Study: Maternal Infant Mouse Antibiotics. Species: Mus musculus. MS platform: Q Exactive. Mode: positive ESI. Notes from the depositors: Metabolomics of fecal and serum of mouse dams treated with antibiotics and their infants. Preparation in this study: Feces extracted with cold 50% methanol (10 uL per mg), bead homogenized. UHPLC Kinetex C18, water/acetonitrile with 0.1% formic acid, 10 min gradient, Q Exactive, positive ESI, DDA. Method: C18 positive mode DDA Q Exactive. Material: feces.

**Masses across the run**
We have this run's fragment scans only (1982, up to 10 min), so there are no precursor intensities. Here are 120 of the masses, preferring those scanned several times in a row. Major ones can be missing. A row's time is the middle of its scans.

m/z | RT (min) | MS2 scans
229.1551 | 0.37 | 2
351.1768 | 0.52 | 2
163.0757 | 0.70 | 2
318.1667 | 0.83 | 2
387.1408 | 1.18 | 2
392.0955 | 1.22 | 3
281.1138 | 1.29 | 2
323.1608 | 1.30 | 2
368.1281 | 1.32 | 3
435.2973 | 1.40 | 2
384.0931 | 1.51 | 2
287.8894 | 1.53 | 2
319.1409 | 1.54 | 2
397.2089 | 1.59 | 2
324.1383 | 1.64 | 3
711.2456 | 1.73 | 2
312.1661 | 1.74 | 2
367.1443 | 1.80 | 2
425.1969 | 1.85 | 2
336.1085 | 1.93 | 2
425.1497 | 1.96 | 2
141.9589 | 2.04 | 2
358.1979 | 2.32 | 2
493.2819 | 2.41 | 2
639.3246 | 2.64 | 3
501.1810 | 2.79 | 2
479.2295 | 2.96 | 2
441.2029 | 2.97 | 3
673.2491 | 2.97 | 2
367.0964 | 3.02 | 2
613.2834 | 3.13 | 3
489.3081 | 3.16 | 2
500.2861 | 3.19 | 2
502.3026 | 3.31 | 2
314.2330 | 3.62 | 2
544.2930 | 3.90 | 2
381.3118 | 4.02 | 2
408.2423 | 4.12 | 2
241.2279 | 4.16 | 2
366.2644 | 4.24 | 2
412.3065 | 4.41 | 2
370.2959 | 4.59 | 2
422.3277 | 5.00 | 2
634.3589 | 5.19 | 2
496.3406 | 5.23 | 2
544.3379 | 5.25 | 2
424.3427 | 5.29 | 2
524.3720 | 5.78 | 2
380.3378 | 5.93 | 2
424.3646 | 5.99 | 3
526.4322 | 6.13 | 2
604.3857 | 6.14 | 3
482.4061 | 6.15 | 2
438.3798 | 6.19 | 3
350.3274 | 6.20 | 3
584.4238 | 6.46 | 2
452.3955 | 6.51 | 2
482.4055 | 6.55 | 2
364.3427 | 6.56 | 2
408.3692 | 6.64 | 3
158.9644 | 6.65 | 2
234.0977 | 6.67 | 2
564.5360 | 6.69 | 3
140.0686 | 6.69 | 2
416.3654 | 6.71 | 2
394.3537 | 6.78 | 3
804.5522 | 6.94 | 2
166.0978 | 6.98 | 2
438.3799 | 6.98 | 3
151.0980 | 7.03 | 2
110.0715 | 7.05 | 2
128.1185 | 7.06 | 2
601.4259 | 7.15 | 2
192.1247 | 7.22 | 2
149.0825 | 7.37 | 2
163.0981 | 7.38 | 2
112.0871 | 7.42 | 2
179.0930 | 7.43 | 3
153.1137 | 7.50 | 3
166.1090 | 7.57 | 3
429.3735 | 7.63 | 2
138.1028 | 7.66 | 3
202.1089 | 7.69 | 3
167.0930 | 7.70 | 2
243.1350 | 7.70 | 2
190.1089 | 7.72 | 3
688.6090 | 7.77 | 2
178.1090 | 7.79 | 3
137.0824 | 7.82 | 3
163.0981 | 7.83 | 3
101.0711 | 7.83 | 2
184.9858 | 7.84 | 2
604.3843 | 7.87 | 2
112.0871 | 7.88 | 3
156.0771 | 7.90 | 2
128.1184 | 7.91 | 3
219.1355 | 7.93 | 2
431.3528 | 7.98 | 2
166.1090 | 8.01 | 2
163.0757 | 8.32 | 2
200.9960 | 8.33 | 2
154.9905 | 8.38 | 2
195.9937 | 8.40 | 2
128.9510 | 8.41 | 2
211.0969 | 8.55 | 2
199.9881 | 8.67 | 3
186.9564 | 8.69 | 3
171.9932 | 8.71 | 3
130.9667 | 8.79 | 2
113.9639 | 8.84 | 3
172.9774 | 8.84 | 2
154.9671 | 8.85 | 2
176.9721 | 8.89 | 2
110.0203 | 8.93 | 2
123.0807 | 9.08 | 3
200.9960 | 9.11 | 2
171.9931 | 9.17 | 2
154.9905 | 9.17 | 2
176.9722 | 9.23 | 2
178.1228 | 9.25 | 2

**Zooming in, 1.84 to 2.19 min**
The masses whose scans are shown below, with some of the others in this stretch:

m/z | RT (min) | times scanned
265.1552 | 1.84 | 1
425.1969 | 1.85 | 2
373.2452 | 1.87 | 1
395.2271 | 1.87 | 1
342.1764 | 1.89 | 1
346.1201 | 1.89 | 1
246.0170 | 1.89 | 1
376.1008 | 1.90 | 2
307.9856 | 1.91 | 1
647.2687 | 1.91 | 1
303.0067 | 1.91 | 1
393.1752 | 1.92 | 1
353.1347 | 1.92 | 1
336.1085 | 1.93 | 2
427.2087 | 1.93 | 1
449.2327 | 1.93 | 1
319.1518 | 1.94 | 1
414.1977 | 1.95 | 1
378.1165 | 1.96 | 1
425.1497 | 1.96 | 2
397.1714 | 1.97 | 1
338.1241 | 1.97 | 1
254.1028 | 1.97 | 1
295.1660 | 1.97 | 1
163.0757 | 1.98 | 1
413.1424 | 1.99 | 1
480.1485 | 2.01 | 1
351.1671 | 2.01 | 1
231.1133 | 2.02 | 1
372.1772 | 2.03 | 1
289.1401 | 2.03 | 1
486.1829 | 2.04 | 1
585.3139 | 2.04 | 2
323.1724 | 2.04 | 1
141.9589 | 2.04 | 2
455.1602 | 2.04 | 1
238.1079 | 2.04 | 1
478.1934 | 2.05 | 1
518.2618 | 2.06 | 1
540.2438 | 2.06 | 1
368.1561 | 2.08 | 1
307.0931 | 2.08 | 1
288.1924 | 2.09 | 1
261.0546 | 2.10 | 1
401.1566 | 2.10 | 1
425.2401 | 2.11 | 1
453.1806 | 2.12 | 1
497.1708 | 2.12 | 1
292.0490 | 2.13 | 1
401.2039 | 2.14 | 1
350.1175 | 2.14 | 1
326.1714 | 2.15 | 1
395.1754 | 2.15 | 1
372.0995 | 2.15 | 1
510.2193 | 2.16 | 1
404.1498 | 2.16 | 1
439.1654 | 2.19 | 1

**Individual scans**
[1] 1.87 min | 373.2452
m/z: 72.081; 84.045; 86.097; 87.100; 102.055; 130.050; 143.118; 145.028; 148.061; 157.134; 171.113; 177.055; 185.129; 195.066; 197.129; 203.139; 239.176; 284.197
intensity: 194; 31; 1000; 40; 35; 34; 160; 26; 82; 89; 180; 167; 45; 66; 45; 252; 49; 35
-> Likely formula C17H32N4O5 ([M+H]+, ion C17H33N4O5+).
Ranked candidates for C17H32N4O5 [M+H]+:
- CCC(C)C(NC(=O)CN)C(=O)NC(CC(C)C)C(=O)NC(C)C(=O)O: 0.07
- CCC(C)C(NC(=O)C(C)NC(=O)C(NC(=O)CN)C(C)CC)C(=O)O (in silico): 0.05
- none of these: 0.88
Peaks:
- 239.176 C13H23N2O2+ (loss of C4H10N2O3)
- 203.139 C9H19N2O3+ (loss of C8H14N2O2)
- 197.129 C10H17N2O2+ (loss of C7H16N2O3)
- 195.066 C10H11O4+
- 185.129 C9H17N2O2+ (loss of C8H16N2O3)
- 177.055 C10H9O3+
- 171.113 C8H15N2O2+
- 157.134 C8H17N2O+
- 148.061 C5H10NO4+
- 143.118 C7H15N2O+
- 86.097 C5H12N+
- 72.081 C4H10N+

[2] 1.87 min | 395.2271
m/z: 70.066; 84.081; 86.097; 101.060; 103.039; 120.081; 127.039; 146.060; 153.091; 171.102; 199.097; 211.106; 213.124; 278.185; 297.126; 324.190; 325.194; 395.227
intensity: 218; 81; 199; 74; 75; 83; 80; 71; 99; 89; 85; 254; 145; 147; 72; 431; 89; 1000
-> Appears at about the same time as scan 1, and together they fit one molecule, C17H32N4O5, as [M+H]+ there and [M+Na]+ here. The ion is then C17H32N4NaO5+.
Peaks:
- 395.227 C17H32N4NaO5+ (precursor)
- 324.190 C14H27N3NaO4+ (loss of C3H5NO)
- 278.185 C13H25N3NaO2+ (loss of C4H7NO3)
- 213.124 C10H17N2O3+ (loss of C7H15N2NaO2)
- 211.106 C8H16N2NaO3+ (loss of C9H16N2O2)
- 199.097 C10H15O4+ (loss of C7H17N4NaO)
- 171.102 C9H15O3+
- 153.091 C9H13O2+
- 146.060 C9H8NO+
- 127.039 C6H7O3+
- 120.081 C8H10N+
- 103.039 C4H7O3+
- 101.060 C5H9O2+
- 86.097 C5H12N+
- 84.081 C5H10N+
- 70.066 C4H8N+

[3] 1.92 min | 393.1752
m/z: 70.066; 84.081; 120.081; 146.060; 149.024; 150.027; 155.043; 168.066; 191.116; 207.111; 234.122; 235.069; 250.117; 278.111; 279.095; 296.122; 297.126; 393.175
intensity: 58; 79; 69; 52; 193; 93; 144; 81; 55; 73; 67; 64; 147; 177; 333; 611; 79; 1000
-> Likely formula C16H26N4O6 ([M+Na]+, ion C16H26N4NaO6+).
Peaks:
- 393.175 C16H26N4NaO6+ (precursor)
- 296.122 C11H19N3NaO5+ (loss of C5H7NO)
- 279.095 C11H16N2NaO5+ (loss of C5H10N2O)
- 278.111 C11H17N3NaO4+ (loss of C5H9NO2)
- 250.117 C10H17N3NaO3+ (loss of C6H9NO3)
- 235.069 C9H12N2NaO4+ (loss of C7H14N2O2)
- 234.122 C10H17N3NaO2+ (loss of C6H9NO4)
- 207.111 C9H16N2NaO2+ (loss of C7H10N2O4)
- 191.116 C9H16N2NaO+
- 168.066 C8H10NO3+
- 155.043 C4H8N2NaO3+
- 149.024 C8H5O3+
- 146.060 C9H8NO+
- 120.081 C8H10N+
- 84.081 C5H10N+
- 70.066 C4H8N+

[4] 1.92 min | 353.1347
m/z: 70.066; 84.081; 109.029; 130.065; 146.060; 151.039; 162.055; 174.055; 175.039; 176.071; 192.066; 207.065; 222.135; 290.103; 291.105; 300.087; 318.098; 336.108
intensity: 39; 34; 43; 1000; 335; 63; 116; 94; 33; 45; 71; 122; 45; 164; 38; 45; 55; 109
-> The ion is C16H21N2O7+.
Peaks:
- 336.108 C16H18NO7+ (loss of NH3)
- 318.098 C16H16NO6+ (loss of H2O + NH3)
- 300.087 C16H14NO5+ (loss of 2 H2O + NH3)
- 290.103 C15H16NO5+ (loss of CH5NO2)
- 207.065 C11H11O4+ (loss of C5H10N2O3)
- 192.066 C10H10NO3+ (loss of C6H11NO4)
- 176.071 C10H10NO2+ (loss of C6H11NO5)
- 174.055 C10H8NO2+ (loss of C6H13NO5)
- 162.055 C9H8NO2+ (loss of C7H13NO5)
- 151.039 C8H7O3+
- 146.060 C9H8NO+
- 130.065 C9H8N+
- 109.029 C6H5O2+

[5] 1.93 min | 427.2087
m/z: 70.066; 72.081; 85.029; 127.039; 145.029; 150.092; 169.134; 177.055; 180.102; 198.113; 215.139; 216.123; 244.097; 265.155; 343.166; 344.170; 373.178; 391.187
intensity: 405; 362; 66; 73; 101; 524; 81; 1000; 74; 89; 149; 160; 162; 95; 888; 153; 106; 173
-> Likely formula C20H30N2O8 ([M+H]+, ion C20H31N2O8+).
Ranked candidates for C20H30N2O8 [M+H]+:
- COc1cc(C=CC(=O)NCCCCNCC(=O)C(O)C(O)C(O)CO)ccc1O (in silico): 0.21
- none of these: 0.79
Peaks:
- 391.187 C20H27N2O6+ (loss of 2 H2O)
- 373.178 C20H25N2O5+ (loss of 3 H2O)
- 343.166 C19H23N2O4+
- 265.155 C14H21N2O3+ (loss of C6H10O5)
- 216.123 C10H18NO4+
- 215.139 C10H19N2O3+
- 198.113 C10H16NO3+
- 180.102 C10H14NO2+
- 177.055 C10H9O3+
- 169.134 C9H17N2O+
- 150.092 C9H12NO+
- 145.029 C9H5O2+
- 127.039 C6H7O3+
- 85.029 C4H5O2+
- 72.081 C4H10N+
- 70.066 C4H8N+

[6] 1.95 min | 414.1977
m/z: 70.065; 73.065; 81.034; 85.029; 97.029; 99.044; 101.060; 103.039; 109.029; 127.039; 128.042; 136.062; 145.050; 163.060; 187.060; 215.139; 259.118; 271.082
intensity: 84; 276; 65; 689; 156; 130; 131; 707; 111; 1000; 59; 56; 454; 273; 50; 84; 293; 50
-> Likely formula C16H28O11 ([M+NH4]+, ion C16H32NO11+).
Peaks:
- 187.060 C8H11O5+
- 163.060 C6H11O5+
- 145.050 C6H9O4+
- 127.039 C6H7O3+
- 109.029 C6H5O2+
- 103.039 C4H7O3+
- 101.060 C5H9O2+
- 99.044 C5H7O2+
- 97.029 C5H5O2+
- 85.029 C4H5O2+
- 81.034 C5H5O+
- 73.065 C4H9O+

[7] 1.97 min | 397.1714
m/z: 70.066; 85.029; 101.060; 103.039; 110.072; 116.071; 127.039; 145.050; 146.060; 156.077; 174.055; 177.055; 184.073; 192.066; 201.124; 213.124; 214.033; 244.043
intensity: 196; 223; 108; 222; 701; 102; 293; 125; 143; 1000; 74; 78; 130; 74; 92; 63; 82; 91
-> Appears at about the same time as scan 6, and the two masses fit one molecule, C16H28O11, as [M+NH4]+ there and [M+H]+ here. Without that clue: Low-mass fragments fit 156.077 C6H10N3O2+, 145.050 C6H9O4+, 127.039 C6H7O3+, 116.071 C5H10NO2+, 110.072 C5H8N3+, 103.039 C4H7O3+, 101.060 C5H9O2+, 85.029 C4H5O2+, 70.066 C4H8N+. Often a marker: 110.072 (histidine immonium), 70.066 (proline immonium); isomers are possible. No confident formula. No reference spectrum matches.

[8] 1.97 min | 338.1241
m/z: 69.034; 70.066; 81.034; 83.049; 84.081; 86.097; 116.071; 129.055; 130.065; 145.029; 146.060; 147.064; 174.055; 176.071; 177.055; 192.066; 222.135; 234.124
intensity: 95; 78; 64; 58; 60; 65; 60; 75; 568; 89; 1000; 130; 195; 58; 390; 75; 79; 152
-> Likely formula C16H19NO7 ([M+H]+, ion C16H20NO7+).
Peaks:
- 192.066 C10H10NO3+ (loss of C6H10O4)
- 177.055 C10H9O3+ (loss of C6H11NO4)
- 176.071 C10H10NO2+ (loss of C6H10O5)
- 174.055 C10H8NO2+ (loss of C6H12O5)
- 146.060 C9H8NO+ (loss of C7H12O6)
- 145.029 C9H5O2+ (loss of C7H15NO5)
- 130.065 C9H8N+
- 129.055 C6H9O3+
- 116.071 C5H10NO2+
- 86.097 C5H12N+
- 84.081 C5H10N+
- 83.049 C5H7O+
- 81.034 C5H5O+
- 70.066 C4H8N+
- 69.034 C4H5O+

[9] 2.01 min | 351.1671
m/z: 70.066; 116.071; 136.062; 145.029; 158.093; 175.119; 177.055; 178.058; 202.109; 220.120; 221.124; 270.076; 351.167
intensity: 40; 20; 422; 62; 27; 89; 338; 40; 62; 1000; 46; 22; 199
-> Likely formula C16H22N4O5 ([M+H]+, ion C16H23N4O5+).

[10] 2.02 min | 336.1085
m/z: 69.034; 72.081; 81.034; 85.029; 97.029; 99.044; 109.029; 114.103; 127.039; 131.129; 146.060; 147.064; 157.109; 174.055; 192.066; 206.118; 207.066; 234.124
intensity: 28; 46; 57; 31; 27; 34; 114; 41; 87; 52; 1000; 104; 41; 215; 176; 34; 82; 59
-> The ion is C16H18NO7+.
Ranked candidates for C16H19NO8 [M+H-H2O]+:
- 2-oxindole-3-acetyl-glucose, O=C(CC1C(=O)Nc2ccccc21)OC1OC(CO)C(O)C(O)C1O: 0.08
- O=C(CC1C(=O)Nc2ccccc21)OCC1OC(O)C(O)C(O)C1O (in silico): 0.05
- none of these: 0.87
Peaks:
- 207.066 C11H11O4+ (loss of C5H7NO3)
- 192.066 C10H10NO3+ (loss of C6H8O4)
- 174.055 C10H8NO2+ (loss of C6H10O5)
- 146.060 C9H8NO+ (loss of C7H10O6)
- 127.039 C6H7O3+
- 109.029 C6H5O2+
- 81.034 C5H5O+
- 72.081 C4H10N+

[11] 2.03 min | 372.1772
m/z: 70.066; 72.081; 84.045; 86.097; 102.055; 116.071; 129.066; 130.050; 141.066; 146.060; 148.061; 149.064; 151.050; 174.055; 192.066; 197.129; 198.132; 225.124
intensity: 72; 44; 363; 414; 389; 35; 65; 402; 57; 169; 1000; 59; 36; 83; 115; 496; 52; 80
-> Likely formula C16H25N3O7 ([M+H]+, ion C16H26N3O7+). Likely class: Polypeptides.
Ranked candidates:
- CC(C)CC(NC(=O)C1CCC(=O)N1)C(=O)NC(CCC(=O)O)C(=O)O as [M+H]+ (in silico): 0.15
- Glu-Leu-Glu, CC(C)CC(NC(=O)C(N)CCC(=O)O)C(=O)NC(CCC(=O)O)C(=O)O as [M+H-H2O]+: 0.10
- none of these: 0.75
Peaks:
- 225.124 C11H17N2O3+ (loss of C5H9NO4)
- 197.129 C10H17N2O2+ (loss of C6H9NO5)
- 192.066 C10H10NO3+ (loss of C6H16N2O4)
- 174.055 C10H8NO2+
- 148.061 C5H10NO4+
- 146.060 C9H8NO+
- 141.066 C6H9N2O2+
- 130.050 C5H8NO3+
- 129.066 C5H9N2O2+
- 102.055 C4H8NO2+
- 86.097 C5H12N+
- 84.045 C4H6NO+
- 72.081 C4H10N+
- 70.066 C4H8N+

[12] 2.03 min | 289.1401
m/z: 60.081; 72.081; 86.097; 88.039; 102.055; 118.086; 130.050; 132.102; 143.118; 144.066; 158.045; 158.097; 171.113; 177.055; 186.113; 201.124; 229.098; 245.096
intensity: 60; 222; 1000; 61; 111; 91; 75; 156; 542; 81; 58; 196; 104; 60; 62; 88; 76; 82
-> Likely formula C12H20N2O6 ([M+H]+, ion C12H21N2O6+).
Peaks:
- 201.124 C9H17N2O3+ (loss of C3H4O3)
- 186.113 C9H16NO3+ (loss of C3H5NO3)
- 177.055 C10H9O3+
- 171.113 C8H15N2O2+ (loss of C4H6O4)
- 158.097 C11H12N+
- 158.045 C6H8NO4+ (loss of C6H13NO2)
- 144.066 C6H10NO3+ (loss of C6H11NO3)
- 143.118 C7H15N2O+ (loss of C5H6O5)
- 132.102 C6H14NO2+ (loss of C6H7NO4)
- 130.050 C5H8NO3+ (loss of C7H13NO3)
- 118.086 C5H12NO2+ (loss of C7H9NO4)
- 102.055 C4H8NO2+ (loss of C8H13NO4)
- 88.039 C3H6NO2+
- 86.097 C5H12N+
- 72.081 C4H10N+
- 60.081 C3H10N+

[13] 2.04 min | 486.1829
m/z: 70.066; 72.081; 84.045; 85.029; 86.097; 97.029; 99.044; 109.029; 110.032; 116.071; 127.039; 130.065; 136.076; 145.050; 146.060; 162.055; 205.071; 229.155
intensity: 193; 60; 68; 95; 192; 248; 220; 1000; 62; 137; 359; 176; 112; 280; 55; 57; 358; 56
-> Likely formula C18H28O14 ([M+NH4]+, ion C18H32NO14+).
Ranked candidates for C18H28O14 [M+NH4]+:
- CC(=O)OCC1OC(OC2(COC(C)=O)OC(CO)C(O)C2O)C(O)C(OC(C)=O)C1O: 0.10
- CC(=O)OCC1OC(OC2C(COC(C)=O)OC(O)C(OC(C)=O)C2O)C(O)C(O)C1O: 0.07
- CC(=O)OCC1OC(OC2C(COC(C)=O)OC(OC(C)=O)C(O)C2O)C(O)C(O)C1O: 0.07
- CC(=O)OCC1OC(OC2(CO)OC(COC(C)=O)C(OC(C)=O)C2O)C(O)C(O)C1O: 0.06
- CC(=O)OCC1OC(OCC2OC(OC(C)=O)C(OC(C)=O)C(O)C2O)C(O)C(O)C1O: 0.06
- none of these: 0.64
Peaks:
- 205.071 C8H13O6+
- 162.055 C9H8NO2+
- 145.050 C6H9O4+
- 127.039 C6H7O3+
- 109.029 C6H5O2+
- 99.044 C5H7O2+
- 97.029 C5H5O2+
- 85.029 C4H5O2+

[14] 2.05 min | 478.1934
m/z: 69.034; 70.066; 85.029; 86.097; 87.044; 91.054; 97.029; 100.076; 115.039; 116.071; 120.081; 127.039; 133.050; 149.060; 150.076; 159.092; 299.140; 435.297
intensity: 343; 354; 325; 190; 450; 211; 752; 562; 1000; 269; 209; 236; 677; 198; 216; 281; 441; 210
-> The ion is C20H32NO12+.
Peaks:
- 150.076 C5H12NO4+
- 149.060 C9H9O2+
- 133.050 C5H9O4+
- 127.039 C6H7O3+
- 115.039 C5H7O3+
- 97.029 C5H5O2+
- 91.054 C7H7+
- 87.044 C4H7O2+
- 85.029 C4H5O2+
- 69.034 C4H5O+

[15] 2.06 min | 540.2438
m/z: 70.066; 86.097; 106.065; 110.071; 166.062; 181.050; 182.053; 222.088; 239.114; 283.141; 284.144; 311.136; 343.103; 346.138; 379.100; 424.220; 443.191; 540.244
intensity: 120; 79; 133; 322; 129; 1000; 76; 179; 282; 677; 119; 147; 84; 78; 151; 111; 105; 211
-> Likely formula C25H35N5O7 ([M+Na]+, ion C25H35N5NaO7+). This ion alone may not settle the call.
Peaks:
- 540.244 C25H35N5NaO7+ (precursor)
- 443.191 C20H28N4NaO6+ (loss of C5H7NO)
- 424.220 C19H30N5O6+ (loss of C6H5NaO)
- 346.138 C15H21N3NaO5+ (loss of C10H14N2O2)
- 311.136 C13H19N4O5+
- 283.141 C12H19N4O4+
- 239.114 C10H15N4O3+
- 222.088 C10H12N3O3+
- 166.062 C7H8N3O2+
- 110.071 C5H8N3+
- 106.065 C7H8N+
- 86.097 C5H12N+
- 70.066 C4H8N+

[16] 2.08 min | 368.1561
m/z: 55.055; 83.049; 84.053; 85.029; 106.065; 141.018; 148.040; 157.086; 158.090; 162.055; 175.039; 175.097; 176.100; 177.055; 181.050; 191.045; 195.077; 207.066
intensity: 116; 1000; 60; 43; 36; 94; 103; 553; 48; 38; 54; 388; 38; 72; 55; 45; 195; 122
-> Likely formula C14H22O10 ([M+NH4]+, ion C14H26NO10+).
Peaks:
- 207.066 C11H11O4+
- 181.050 C9H9O4+
- 177.055 C10H9O3+
- 175.097 C8H15O4+ (loss of C6H11NO6)
- 175.039 C10H7O3+
- 157.086 C8H13O3+
- 141.018 C6H5O4+
- 85.029 C4H5O2+
- 83.049 C5H7O+
- 55.055 C4H7+

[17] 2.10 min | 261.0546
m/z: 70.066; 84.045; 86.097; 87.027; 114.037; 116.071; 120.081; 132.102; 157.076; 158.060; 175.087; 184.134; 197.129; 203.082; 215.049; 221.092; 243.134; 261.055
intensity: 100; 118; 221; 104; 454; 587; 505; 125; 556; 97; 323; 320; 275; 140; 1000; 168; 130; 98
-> Neutral losses: CH2O2 to 215.049. Low-mass fragments fit 157.076 C10H9N2+, 120.081 C8H10N+, 116.071 C5H10NO2+, 86.097 C5H12N+, 84.045 C4H6NO+, 70.066 C4H8N+. Often a marker: 120.081 (phenylalanine immonium), 86.097 (leucine or isoleucine immonium); isomers are possible. No confident formula. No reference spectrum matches.

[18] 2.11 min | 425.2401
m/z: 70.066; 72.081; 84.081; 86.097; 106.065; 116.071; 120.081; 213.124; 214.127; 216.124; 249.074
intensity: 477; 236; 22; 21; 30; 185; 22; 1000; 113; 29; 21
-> The ion is C20H33N4O6+.
Peaks:
- 213.124 C10H17N2O3+
- 116.071 C5H10NO2+
- 72.081 C4H10N+
- 70.066 C4H8N+

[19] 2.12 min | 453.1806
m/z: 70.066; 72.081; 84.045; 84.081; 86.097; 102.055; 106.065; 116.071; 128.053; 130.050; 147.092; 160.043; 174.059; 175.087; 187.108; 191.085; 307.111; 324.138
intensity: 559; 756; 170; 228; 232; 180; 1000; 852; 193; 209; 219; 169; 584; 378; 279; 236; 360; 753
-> Likely formula C20H28N4O6S ([M+H]+, ion C20H29N4O6S+).
Ranked candidates for C20H28N4O6S [M+H]+:
- CC1(C)SC(CNC(=O)C(NC(=O)CCC(N)C(=O)O)c2ccccc2)NC1C(=O)O (in silico): 0.17
- none of these: 0.83
Peaks:
- 324.138 C15H22N3O3S+ (loss of C5H7NO3)
- 307.111 C15H19N2O3S+ (loss of C5H10N2O3)
- 187.108 C8H15N2O3+
- 175.087 C10H11N2O+
- 174.059 C7H12NO2S+
- 160.043 C6H10NO2S+
- 147.092 C9H11N2+
- 130.050 C5H8NO3+
- 128.053 C6H10NS+
- 116.071 C5H10NO2+
- 106.065 C7H8N+
- 102.055 C4H8NO2+
- 86.097 C5H12N+
- 84.081 C5H10N+
- 84.045 C4H6NO+
- 72.081 C4H10N+
- 70.066 C4H8N+

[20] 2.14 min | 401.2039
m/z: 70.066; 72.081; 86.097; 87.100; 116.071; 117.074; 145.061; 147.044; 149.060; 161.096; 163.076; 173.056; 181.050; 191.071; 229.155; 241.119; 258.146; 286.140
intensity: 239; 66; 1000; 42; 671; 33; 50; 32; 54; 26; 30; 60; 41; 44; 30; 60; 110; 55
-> Likely formula C17H28N4O7 ([M+H]+, ion C17H29N4O7+).
Peaks:
- 286.140 C12H20N3O5+ (loss of C5H9NO2)
- 258.146 C11H20N3O4+ (loss of C6H9NO3)
- 241.119 C11H17N2O4+ (loss of C6H12N2O3)
- 191.071 C11H11O3+
- 181.050 C9H9O4+
- 173.056 C6H9N2O4+
- 149.060 C9H9O2+
- 145.061 C5H9N2O3+
- 116.071 C5H10NO2+
- 86.097 C5H12N+
- 72.081 C4H10N+
- 70.066 C4H8N+

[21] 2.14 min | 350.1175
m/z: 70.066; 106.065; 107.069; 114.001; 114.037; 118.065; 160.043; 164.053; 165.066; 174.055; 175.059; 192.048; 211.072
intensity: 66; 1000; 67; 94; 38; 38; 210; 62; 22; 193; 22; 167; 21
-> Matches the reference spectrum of Ampicillin. Formula C16H19N3O4S, ion [M+H]+, structure CC1(C)SC2C(NC(=O)C(N)c3ccccc3)C(=O)N2C1C(=O)O. Isomers are not excluded.
Peaks:
- 211.072 C9H11N2O4+ (loss of C7H9NS)
- 192.048 C10H10NOS+ (loss of C6H10N2O3)
- 174.055 C10H8NO2+ (loss of C6H12N2O2S)
- 165.066 C8H9N2O2+ (loss of C8H11NO2S)
- 164.053 C9H10NS+ (loss of C7H10N2O4)
- 160.043 C6H10NO2S+ (loss of C10H10N2O2)
- 118.065 C8H8N+
- 114.037 C5H8NS+
- 114.001 C4H4NOS+
- 106.065 C7H8N+
- 70.066 C4H8N+

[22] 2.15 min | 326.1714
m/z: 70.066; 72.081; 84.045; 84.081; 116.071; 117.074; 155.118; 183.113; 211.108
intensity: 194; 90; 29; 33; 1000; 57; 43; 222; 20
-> The ion is C15H24N3O5+.
Ranked candidates:
- Glu-Val-Pro, CC(C)C(NC(=O)C(N)CCC(=O)O)C(=O)N1CCCC1C(=O)O as [M+H-H2O]+: 0.10
- CC(C)C(NC(=O)C1CCC(=O)N1)C(=O)N1CCCC1C(=O)O as [M+H]+ (in silico): 0.07
- none of these: 0.83
Peaks:
- 183.113 C9H15N2O2+ (loss of C6H9NO3)
- 155.118 C8H15N2O+ (loss of C7H9NO4)
- 116.071 C5H10NO2+
- 72.081 C4H10N+
- 70.066 C4H8N+

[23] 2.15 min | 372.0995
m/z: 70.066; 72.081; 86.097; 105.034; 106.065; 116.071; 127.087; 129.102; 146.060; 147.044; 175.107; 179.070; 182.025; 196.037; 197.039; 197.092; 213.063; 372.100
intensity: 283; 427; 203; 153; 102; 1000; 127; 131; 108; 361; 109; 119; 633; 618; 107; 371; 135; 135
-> Elutes with scan 21, and the two masses fit one molecule, C16H19N3O4S, as [M+H]+ there and [M+Na]+ here. Ampicillin, CC1(C)SC2C(NC(=O)C(N)c3ccccc3)C(=O)N2C1C(=O)O or a close isomer (C16H19N3O4S, [M+Na]+). This ion alone may not settle the call.
Peaks:
- 372.100 C16H19N3NaO4S+ (precursor)
- 213.063 C10H10N2NaO2+ (loss of C6H9NO2S)
- 197.092 C9H13N2O3+ (loss of C7H6NNaOS)
- 196.037 C10H7NNaO2+ (loss of C6H12N2O2S)
- 179.070 C10H11O3+ (loss of C6H8N3NaOS)
- 175.107 C7H15N2O3+ (loss of C9H4NNaOS)
- 147.044 C9H7O2+
- 146.060 C9H8NO+
- 129.102 C6H13N2O+
- 127.087 C6H11N2O+
- 116.071 C5H10NO2+
- 106.065 C7H8N+
- 105.034 C7H5O+
- 86.097 C5H12N+
- 72.081 C4H10N+
- 70.066 C4H8N+

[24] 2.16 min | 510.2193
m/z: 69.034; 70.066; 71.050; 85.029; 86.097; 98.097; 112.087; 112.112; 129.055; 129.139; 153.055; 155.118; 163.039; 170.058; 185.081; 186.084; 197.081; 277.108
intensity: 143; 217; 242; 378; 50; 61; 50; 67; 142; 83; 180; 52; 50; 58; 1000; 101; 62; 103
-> The ion is C21H36NO13+.
Peaks:
- 277.108 C15H17O5+
- 197.081 C10H13O4+
- 185.081 C9H13O4+
- 163.039 C9H7O3+
- 153.055 C8H9O3+
- 129.055 C6H9O3+
- 85.029 C4H5O2+
- 71.050 C4H7O+
- 69.034 C4H5O+

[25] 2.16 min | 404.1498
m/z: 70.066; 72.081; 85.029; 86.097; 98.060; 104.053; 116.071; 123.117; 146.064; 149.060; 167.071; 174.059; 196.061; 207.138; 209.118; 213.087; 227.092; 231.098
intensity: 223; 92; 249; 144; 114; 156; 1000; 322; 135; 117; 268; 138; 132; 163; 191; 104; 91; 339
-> Low-mass fragments fit 123.117 C9H15+, 116.071 C5H10NO2+, 98.060 C5H8NO+, 86.097 C5H12N+, 85.029 C4H5O2+, 72.081 C4H10N+, 70.066 C4H8N+. Often a marker: 70.066 (proline immonium); isomers are possible. Formula candidates: C16H26N3O7S+, score 0.13. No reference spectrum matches.

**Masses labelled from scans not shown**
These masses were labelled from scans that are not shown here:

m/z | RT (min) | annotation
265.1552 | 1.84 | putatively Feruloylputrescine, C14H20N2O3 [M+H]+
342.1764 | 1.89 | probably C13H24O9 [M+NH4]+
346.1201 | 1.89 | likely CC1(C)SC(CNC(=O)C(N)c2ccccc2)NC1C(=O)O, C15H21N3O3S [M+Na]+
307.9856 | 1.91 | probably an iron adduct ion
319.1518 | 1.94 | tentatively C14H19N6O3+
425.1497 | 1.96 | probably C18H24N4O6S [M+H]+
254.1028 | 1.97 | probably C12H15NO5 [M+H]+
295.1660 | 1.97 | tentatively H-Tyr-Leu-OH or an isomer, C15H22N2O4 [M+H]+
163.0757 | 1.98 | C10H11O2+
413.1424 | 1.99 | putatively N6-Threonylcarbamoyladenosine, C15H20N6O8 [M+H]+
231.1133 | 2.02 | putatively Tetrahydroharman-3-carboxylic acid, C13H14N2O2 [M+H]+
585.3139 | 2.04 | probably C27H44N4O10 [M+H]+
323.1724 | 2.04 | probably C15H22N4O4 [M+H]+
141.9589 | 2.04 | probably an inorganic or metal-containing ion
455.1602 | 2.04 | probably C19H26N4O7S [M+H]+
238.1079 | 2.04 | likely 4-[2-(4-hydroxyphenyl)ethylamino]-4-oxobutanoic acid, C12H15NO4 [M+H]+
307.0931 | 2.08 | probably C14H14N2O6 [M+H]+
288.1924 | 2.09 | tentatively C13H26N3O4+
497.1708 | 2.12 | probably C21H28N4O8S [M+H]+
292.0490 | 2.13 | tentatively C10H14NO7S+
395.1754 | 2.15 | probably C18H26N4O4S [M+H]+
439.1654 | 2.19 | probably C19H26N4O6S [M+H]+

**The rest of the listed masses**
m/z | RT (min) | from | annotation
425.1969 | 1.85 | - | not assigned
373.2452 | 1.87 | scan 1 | probably C17H32N4O5 [M+H]+
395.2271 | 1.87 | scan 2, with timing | probably [M+Na]+ of the molecule that gives 373.2452 (C17H32N4O5)
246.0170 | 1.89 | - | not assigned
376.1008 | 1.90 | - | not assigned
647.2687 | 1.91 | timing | probably [2M+H]+ of the molecule that gives 346.1201 (likely CC1(C)SC(CNC(=O)C(N)c2ccccc2)NC1C(=O)O)
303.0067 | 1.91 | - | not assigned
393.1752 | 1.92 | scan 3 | probably C16H26N4O6 [M+Na]+
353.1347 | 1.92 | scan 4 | C16H21N2O7+
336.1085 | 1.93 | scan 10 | C16H18NO7+
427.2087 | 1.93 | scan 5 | probably C20H30N2O8 [M+H]+
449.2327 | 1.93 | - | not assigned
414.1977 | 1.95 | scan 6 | probably C16H28O11 [M+NH4]+
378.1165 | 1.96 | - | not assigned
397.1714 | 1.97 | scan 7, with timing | probably [M+H]+ of the molecule that gives 414.1977 (C16H28O11)
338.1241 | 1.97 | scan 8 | probably C16H19NO7 [M+H]+
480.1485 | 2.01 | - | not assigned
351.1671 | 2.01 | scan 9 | probably C16H22N4O5 [M+H]+
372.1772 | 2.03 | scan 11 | probably C16H25N3O7 [M+H]+
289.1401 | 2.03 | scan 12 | probably C12H20N2O6 [M+H]+
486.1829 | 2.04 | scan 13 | probably C18H28O14 [M+NH4]+
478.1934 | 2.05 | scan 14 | C20H32NO12+
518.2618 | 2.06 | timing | probably [M+H]+ of the molecule that gives 540.2438 (C25H35N5O7)
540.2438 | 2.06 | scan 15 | probably C25H35N5O7 [M+Na]+
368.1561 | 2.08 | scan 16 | probably C14H22O10 [M+NH4]+
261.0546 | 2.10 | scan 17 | not assigned
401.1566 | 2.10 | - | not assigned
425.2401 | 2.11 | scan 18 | C20H33N4O6+
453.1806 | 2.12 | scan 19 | probably C20H28N4O6S [M+H]+
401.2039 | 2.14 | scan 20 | probably C17H28N4O7 [M+H]+
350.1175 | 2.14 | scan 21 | putatively Ampicillin, C16H19N3O4S [M+H]+
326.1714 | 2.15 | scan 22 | C15H24N3O5+
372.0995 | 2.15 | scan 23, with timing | probably [M+Na]+ of the molecule that gives 350.1175 (putatively Ampicillin)
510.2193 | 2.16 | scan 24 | C21H36NO13+
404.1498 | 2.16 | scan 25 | not assigned

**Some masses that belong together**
- At 1.87 min, 2 masses probably come from one molecule, C17H32N4O5: 373.2452 [M+H]+ and 395.2271 [M+Na]+.
- At 1.89 min, 2 masses probably come from one molecule, likely CC1(C)SC(CNC(=O)C(N)c2ccccc2)NC1C(=O)O (C15H21N3O3S): 346.1201 [M+Na]+ and 647.2687 [2M+H]+.
- At 1.95 min, 2 masses probably come from one molecule, C16H28O11: 414.1977 [M+NH4]+ and 397.1714 [M+H]+.
- At 2.06 min, 2 masses probably come from one molecule, C25H35N5O7: 540.2438 [M+Na]+ and 518.2618 [M+H]+.
- At 2.14 min, 2 masses probably come from one molecule, putatively Ampicillin (C16H19N3O4S): 350.1175 [M+H]+ and 372.0995 [M+Na]+.